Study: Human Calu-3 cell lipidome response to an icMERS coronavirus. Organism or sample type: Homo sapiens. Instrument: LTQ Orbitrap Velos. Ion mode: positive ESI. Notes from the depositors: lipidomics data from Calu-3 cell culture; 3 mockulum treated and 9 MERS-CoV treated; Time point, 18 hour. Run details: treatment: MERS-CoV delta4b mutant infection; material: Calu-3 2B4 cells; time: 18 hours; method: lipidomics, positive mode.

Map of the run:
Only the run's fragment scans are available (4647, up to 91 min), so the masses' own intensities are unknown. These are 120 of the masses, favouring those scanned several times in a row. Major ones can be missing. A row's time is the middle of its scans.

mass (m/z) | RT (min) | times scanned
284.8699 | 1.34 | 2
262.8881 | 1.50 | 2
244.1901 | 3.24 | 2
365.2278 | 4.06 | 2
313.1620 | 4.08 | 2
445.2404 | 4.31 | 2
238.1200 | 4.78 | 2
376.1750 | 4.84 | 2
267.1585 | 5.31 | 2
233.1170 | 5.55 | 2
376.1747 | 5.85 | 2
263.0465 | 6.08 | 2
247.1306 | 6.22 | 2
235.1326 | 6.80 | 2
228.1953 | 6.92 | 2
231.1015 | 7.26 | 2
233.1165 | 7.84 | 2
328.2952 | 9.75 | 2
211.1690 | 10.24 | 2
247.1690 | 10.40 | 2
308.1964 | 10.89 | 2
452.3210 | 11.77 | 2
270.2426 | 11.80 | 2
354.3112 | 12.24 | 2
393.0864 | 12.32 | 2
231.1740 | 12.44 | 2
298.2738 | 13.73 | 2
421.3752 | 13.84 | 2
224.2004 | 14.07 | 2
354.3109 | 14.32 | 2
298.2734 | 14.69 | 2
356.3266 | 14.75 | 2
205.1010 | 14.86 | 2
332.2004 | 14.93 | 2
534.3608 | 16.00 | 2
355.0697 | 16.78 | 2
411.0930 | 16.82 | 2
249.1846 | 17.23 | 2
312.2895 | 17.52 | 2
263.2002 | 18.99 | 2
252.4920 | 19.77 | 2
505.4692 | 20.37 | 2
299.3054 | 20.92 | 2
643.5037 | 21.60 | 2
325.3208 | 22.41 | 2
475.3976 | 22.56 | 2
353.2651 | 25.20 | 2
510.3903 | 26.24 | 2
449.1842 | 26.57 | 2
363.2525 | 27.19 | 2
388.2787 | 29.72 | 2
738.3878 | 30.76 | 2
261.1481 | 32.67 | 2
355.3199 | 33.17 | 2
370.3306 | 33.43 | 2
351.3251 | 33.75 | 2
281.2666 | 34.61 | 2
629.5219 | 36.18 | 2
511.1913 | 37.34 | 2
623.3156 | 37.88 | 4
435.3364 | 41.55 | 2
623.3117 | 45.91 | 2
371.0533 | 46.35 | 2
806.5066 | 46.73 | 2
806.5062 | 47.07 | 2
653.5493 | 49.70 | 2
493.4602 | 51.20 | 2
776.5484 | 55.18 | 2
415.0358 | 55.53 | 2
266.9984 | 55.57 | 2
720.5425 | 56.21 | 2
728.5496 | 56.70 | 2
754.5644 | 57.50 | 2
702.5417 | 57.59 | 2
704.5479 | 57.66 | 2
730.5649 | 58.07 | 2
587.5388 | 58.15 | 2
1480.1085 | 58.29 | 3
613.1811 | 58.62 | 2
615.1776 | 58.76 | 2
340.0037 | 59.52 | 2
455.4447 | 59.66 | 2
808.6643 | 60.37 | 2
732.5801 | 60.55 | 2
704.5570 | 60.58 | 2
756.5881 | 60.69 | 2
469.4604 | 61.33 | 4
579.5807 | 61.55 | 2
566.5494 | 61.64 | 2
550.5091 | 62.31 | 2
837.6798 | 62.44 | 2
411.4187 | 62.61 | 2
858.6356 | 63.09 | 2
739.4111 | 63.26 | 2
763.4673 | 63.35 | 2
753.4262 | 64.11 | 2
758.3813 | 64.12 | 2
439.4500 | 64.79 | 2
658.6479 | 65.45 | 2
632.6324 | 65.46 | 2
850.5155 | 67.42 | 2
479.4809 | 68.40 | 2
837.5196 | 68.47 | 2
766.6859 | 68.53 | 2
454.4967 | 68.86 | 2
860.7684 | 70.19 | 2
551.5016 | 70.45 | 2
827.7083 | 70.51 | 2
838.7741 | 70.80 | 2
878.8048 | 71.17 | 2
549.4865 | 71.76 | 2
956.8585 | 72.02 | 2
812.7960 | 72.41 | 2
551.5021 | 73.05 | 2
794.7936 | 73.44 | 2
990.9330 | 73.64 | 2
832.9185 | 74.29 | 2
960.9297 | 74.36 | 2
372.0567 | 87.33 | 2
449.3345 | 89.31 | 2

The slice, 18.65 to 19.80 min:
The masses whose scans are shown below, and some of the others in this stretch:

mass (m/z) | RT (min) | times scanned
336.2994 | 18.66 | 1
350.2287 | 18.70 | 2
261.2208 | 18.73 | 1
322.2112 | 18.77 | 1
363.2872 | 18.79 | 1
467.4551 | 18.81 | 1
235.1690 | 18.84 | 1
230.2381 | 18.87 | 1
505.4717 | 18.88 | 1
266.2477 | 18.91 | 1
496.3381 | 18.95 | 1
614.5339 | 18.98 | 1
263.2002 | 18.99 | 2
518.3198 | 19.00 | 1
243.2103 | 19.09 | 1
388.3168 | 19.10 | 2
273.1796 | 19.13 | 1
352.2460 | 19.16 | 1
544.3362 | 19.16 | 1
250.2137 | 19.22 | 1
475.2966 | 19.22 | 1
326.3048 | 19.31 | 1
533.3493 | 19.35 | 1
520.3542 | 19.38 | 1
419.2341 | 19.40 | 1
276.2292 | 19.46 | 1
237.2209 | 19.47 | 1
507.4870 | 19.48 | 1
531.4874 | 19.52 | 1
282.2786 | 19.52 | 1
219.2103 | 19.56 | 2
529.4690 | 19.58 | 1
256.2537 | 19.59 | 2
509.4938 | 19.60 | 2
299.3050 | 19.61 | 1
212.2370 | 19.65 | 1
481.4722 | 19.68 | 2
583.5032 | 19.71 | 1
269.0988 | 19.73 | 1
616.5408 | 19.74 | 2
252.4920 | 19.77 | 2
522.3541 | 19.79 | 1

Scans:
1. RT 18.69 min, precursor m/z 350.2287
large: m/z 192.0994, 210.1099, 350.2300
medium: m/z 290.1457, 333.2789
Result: Ion formula probably C18H33NNaO4+. A better scan would help confirm this. (p = 0.67).
Peak assignments:
  192.0994 C9H15NNaO2+ (loss of C9H18O2)
  210.1099 C9H17NNaO3+ (loss of C9H16O)
  350.2300 C18H33NNaO4+ (precursor)

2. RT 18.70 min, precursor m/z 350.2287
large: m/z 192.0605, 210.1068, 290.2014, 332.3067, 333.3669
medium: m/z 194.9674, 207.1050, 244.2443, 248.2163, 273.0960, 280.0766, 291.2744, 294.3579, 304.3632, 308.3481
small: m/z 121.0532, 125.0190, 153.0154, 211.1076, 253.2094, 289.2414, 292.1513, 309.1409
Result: Ion formula probably C18H33NNaO4+. A better scan would help confirm this. Some main peaks are unassigned, so the spectrum may be mixed.

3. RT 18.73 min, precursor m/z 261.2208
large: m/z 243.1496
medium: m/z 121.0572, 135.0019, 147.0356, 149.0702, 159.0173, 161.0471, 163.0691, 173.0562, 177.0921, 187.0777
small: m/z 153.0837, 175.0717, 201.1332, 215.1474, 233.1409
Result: Ion formula probably C18H29O+. Another ion of the same compound would help confirm this. Some main peaks are unassigned, so the spectrum may be mixed.

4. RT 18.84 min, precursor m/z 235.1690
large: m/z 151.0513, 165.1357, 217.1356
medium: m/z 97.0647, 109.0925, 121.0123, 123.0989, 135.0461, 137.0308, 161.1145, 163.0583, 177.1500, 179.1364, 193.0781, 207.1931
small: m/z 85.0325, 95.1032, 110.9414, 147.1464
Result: Ion formula C15H23O2+; adduct and structure open. A better scan would help confirm this. Some main peaks are unassigned, so the spectrum may be mixed.

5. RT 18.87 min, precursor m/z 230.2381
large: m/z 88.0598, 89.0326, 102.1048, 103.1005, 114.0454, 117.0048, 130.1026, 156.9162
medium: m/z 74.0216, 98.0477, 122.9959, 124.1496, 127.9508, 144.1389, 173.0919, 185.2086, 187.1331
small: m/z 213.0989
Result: Not annotated.

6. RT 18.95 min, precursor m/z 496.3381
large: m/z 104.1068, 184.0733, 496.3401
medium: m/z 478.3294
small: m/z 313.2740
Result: Level 3: LPC 16:0 | C24H50NO7P | [M+H]+.
Peak assignments:
  104.1068 C5H14NO+
  184.0733 C5H15NO4P+
  313.2740 C19H37O3+ (loss of C5H14NO4P)
  478.3294 C24H49NO6P+ (loss of H2O)
  496.3401 C24H51NO7P+ (precursor)

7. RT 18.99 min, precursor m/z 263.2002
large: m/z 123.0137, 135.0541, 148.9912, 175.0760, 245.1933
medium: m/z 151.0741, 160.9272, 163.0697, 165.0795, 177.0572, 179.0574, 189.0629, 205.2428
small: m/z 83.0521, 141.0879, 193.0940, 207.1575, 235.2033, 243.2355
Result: Ion formula C17H27O2+; adduct and structure open. A better scan would help confirm this. Some main peaks are unassigned, so the spectrum may be mixed.

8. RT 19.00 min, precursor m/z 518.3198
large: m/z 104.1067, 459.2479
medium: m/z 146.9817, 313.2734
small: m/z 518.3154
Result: Appears at about the same time as scan 6, and together they fit one molecule, C24H50NO7P, as [M+H]+ there and [M+Na]+ here. Likely the lipid LPC 16:0 (C24H50NO7P, [M+Na]+). (p = 0.73).
Peak assignments:
  104.1067 C5H14NO+
  146.9817 C2H5NaO4P+
  313.2734 C19H37O3+
  459.2479 C21H41NaO7P+ (loss of C3H9N)
  518.3154 C24H50NNaO7P+ (precursor)

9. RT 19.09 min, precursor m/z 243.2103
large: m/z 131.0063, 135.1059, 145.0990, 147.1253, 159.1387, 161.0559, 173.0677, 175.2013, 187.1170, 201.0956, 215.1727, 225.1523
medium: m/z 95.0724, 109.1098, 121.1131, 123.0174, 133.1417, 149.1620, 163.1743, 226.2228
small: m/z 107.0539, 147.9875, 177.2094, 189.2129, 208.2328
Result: Ion formula C18H27+; adduct and structure open. A better scan would help confirm this. Some main peaks are unassigned, so the spectrum may be mixed.

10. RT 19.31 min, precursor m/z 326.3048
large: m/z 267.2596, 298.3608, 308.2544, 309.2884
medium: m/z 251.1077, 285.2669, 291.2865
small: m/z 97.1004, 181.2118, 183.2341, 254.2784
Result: Ion formula probably C20H40NO2+. Some main peaks are unassigned, so the spectrum may be mixed.

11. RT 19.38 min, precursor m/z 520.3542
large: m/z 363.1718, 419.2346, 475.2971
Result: [M+NH4]+ of C30H47O4P; best candidate, uncertain: bis(2,4-ditert-butylphenyl) ethyl phosphate, CCOP(=O)(Oc1ccc(C(C)(C)C)cc1C(C)(C)C)Oc1ccc(C(C)(C)C)cc1C(C)(C)C. A better scan would help confirm this. (p = 0.58).
Ranked candidates for C30H47O4P [M+NH4]+:
  bis(2,4-ditert-butylphenyl) ethyl phosphate, CCOP(=O)(Oc1ccc(C(C)(C)C)cc1C(C)(C)C)Oc1ccc(C(C)(C)C)cc1C(C)(C)C (0.58)
  something else (0.42)
Peak assignments:
  363.1718 C20H28O4P+ (loss of C10H23N)
  419.2346 C24H36O4P+ (loss of C6H15N)
  475.2971 C28H44O4P+ (loss of C2H7N)

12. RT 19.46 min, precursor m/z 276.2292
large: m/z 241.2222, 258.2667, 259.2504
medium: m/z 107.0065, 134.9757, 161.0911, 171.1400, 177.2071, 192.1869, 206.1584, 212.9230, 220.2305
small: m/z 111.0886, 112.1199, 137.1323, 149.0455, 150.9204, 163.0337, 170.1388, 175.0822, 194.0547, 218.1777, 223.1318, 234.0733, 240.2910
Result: Ion formula C16H31NNaO+; adduct and structure open. Another ion of the same compound would help confirm this. Some main peaks are unassigned, so the spectrum may be mixed.

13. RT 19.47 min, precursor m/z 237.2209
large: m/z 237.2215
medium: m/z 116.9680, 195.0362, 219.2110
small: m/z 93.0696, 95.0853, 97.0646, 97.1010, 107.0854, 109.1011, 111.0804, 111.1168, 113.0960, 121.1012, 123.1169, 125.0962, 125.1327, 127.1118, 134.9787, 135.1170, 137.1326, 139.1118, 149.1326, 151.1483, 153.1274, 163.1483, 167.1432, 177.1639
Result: Ion formula C16H29O+; adduct and structure open. (p = 0.99).
Peak assignments:
  95.0853 C7H11+ (loss of C9H18O)
  97.0646 C6H9O+ (loss of C10H20)
  97.1010 C7H13+ (loss of C9H16O)
  107.0854 C8H11+ (loss of C8H18O)
  109.1011 C8H13+ (loss of C8H16O)
  111.0804 C7H11O+ (loss of C9H18)
  111.1168 C8H15+ (loss of C8H14O)
  113.0960 C7H13O+ (loss of C9H16)
  121.1012 C9H13+ (loss of C7H16O)
  123.1169 C9H15+ (loss of C7H14O)
  125.0962 C8H13O+ (loss of C8H16)
  127.1118 C8H15O+ (loss of C8H14)
  135.1170 C10H15+ (loss of C6H14O)
  137.1326 C10H17+ (loss of C6H12O)
  139.1118 C9H15O+ (loss of C7H14)
  149.1326 C11H17+ (loss of C5H12O)
  151.1483 C11H19+ (loss of C5H10O)
  153.1274 C10H17O+ (loss of C6H12)
  163.1483 C12H19+ (loss of C4H10O)
  177.1639 C13H21+ (loss of C3H8O)
  219.2110 C16H27+ (loss of H2O)
  237.2215 C16H29O+ (precursor)

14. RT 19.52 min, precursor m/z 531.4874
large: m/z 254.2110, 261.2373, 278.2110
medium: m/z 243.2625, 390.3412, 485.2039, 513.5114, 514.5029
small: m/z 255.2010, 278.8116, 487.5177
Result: Ion formula probably C34H63N2O2+. (p = 0.80).
Peak assignments:
  254.2110 C15H28NO2+
  278.2110 C17H28NO2+

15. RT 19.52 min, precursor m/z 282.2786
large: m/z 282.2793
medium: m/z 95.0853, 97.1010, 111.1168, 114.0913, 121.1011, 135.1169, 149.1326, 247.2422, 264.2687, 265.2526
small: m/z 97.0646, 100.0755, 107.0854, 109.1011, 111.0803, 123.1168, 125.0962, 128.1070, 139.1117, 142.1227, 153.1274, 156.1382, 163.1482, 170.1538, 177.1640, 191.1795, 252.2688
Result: Tentatively the lipid FA 18:1 amide (C18H35NO, [M+H]+). (p = 0.61).
Peak assignments:
  95.0853 C7H11+ (loss of C11H25NO)
  97.0646 C6H9O+ (loss of C12H27N)
  97.1010 C7H13+ (loss of C11H23NO)
  100.0755 C5H10NO+ (loss of C13H26)
  107.0854 C8H11+
  109.1011 C8H13+ (loss of C10H23NO)
  111.0803 C7H11O+ (loss of C11H25N)
  111.1168 C8H15+ (loss of C10H21NO)
  114.0913 C6H12NO+ (loss of C12H24)
  121.1011 C9H13+
  123.1168 C9H15+ (loss of C9H21NO)
  125.0962 C8H13O+ (loss of C10H23N)
  128.1070 C7H14NO+ (loss of C11H22)
  135.1169 C10H15+
  139.1117 C9H15O+ (loss of C9H21N)
  142.1227 C8H16NO+ (loss of C10H20)
  149.1326 C11H17+
  153.1274 C10H17O+ (loss of C8H19N)
  156.1382 C9H18NO+ (loss of C9H18)
  170.1538 C10H20NO+ (loss of C8H16)
  247.2422 C18H31+ (loss of H2O + NH3)
  252.2688 C17H34N+ (loss of CH2O)
  264.2687 C18H34N+ (loss of H2O)
  265.2526 C18H33O+ (loss of NH3)
  282.2793 C18H36NO+ (precursor)

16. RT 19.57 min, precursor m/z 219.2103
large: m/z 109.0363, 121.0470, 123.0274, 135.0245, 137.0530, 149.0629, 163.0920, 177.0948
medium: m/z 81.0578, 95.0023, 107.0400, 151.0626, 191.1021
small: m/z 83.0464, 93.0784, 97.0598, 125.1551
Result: Ion formula C16H27+; adduct and structure open. A better scan would help confirm this. Some main peaks are unassigned, so the spectrum may be mixed.

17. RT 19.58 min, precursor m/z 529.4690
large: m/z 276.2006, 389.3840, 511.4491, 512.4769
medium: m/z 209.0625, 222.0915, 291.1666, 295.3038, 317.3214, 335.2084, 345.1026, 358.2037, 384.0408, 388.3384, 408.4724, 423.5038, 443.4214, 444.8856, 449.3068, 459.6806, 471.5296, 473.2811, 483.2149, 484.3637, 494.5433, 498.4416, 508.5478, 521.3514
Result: Ion formula probably C32H62N2NaO2+. Another ion of the same compound would help confirm this. Some main peaks are unassigned, so the spectrum may be mixed.

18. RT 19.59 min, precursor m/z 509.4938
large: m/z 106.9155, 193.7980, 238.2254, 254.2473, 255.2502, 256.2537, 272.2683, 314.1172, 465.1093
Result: Ion formula probably C32H63N2O2+. What was isolated is the M+2 isotope of that ion.

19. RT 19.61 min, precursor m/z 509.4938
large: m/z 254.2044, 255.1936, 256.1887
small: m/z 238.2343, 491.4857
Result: Ion formula probably C32H63N2O2+. What was isolated is the M+2 isotope of that ion.

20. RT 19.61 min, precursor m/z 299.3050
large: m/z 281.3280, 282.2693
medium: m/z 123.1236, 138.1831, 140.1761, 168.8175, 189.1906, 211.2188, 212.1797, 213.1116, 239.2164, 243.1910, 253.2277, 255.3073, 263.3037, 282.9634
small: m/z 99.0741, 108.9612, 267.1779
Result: Ion formula probably C18H39N2O+. A better scan would help confirm this. Some main peaks are unassigned, so the spectrum may be mixed.

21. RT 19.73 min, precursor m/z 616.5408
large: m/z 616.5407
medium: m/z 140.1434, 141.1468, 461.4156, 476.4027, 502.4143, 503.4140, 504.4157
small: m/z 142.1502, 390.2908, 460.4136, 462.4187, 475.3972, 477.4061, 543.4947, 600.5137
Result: Likely inorganic or metal-containing ion. A better scan would help confirm this. (p = 0.78)

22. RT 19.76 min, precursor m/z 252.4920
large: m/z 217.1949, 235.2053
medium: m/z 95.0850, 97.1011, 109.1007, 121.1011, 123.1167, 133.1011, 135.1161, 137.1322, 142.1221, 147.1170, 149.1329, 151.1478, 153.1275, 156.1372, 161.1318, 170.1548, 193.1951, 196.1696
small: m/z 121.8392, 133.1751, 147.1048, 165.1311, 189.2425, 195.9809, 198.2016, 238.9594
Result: Unknown.

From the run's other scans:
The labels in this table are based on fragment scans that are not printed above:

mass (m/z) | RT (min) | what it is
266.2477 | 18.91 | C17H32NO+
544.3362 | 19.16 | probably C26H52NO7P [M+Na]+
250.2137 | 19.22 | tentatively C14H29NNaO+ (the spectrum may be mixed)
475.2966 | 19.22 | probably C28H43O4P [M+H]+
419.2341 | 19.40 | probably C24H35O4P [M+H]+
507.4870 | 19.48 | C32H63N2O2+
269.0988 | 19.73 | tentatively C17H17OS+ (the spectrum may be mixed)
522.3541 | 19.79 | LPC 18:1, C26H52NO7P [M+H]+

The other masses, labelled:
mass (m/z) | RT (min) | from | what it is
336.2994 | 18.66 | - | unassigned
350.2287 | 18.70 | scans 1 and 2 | tentatively C18H33NNaO4+
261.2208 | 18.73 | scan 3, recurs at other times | tentatively C18H29O+ (the spectrum may be mixed) (perhaps background, or a peak's tail)
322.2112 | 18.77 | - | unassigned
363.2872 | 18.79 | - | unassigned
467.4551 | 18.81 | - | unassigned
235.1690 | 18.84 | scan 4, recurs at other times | probably C15H23O2+ (the spectrum may be mixed) (perhaps background, or a peak's tail)
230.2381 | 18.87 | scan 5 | unassigned
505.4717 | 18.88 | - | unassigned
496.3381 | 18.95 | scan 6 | LPC 16:0, C24H50NO7P [M+H]+
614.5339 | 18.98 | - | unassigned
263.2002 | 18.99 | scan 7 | probably C17H27O2+ (the spectrum may be mixed)
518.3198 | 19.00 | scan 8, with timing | probably [M+Na]+ of the molecule that gives 496.3381 (LPC 16:0)
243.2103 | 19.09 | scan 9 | probably C18H27+ (the spectrum may be mixed)
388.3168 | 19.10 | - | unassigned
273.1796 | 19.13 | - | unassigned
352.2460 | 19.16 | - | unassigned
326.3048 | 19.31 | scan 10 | tentatively C20H40NO2+ (the spectrum may be mixed)
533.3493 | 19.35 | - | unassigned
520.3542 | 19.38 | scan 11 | tentatively bis(2,4-ditert-butylphenyl) ethyl phosphate, C30H47O4P [M+NH4]+, usually a lab contaminant
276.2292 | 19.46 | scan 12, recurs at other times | probably C16H31NNaO+ (the spectrum may be mixed) (perhaps background, or a peak's tail)
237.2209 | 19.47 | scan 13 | C16H29O+
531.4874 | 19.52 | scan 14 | tentatively C34H63N2O2+
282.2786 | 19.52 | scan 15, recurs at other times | tentatively FA 18:1 amide, C18H35NO [M+H]+, usually a lab contaminant (perhaps background, or a peak's tail)
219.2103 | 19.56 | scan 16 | probably C16H27+ (the spectrum may be mixed)
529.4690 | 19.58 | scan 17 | tentatively C32H62N2NaO2+ (the spectrum may be mixed)
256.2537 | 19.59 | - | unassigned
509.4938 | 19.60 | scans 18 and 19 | perhaps an isotope peak of C32H63N2O2+
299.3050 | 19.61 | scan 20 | tentatively C18H39N2O+ (the spectrum may be mixed)
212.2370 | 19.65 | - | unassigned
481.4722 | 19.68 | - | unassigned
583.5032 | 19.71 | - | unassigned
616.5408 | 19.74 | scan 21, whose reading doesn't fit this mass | unassigned
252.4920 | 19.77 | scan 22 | unassigned

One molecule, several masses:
- At 18.95 min, 2 masses probably come from one molecule, LPC 16:0 (C24H50NO7P): 496.3381 [M+H]+ and 518.3198 [M+Na]+.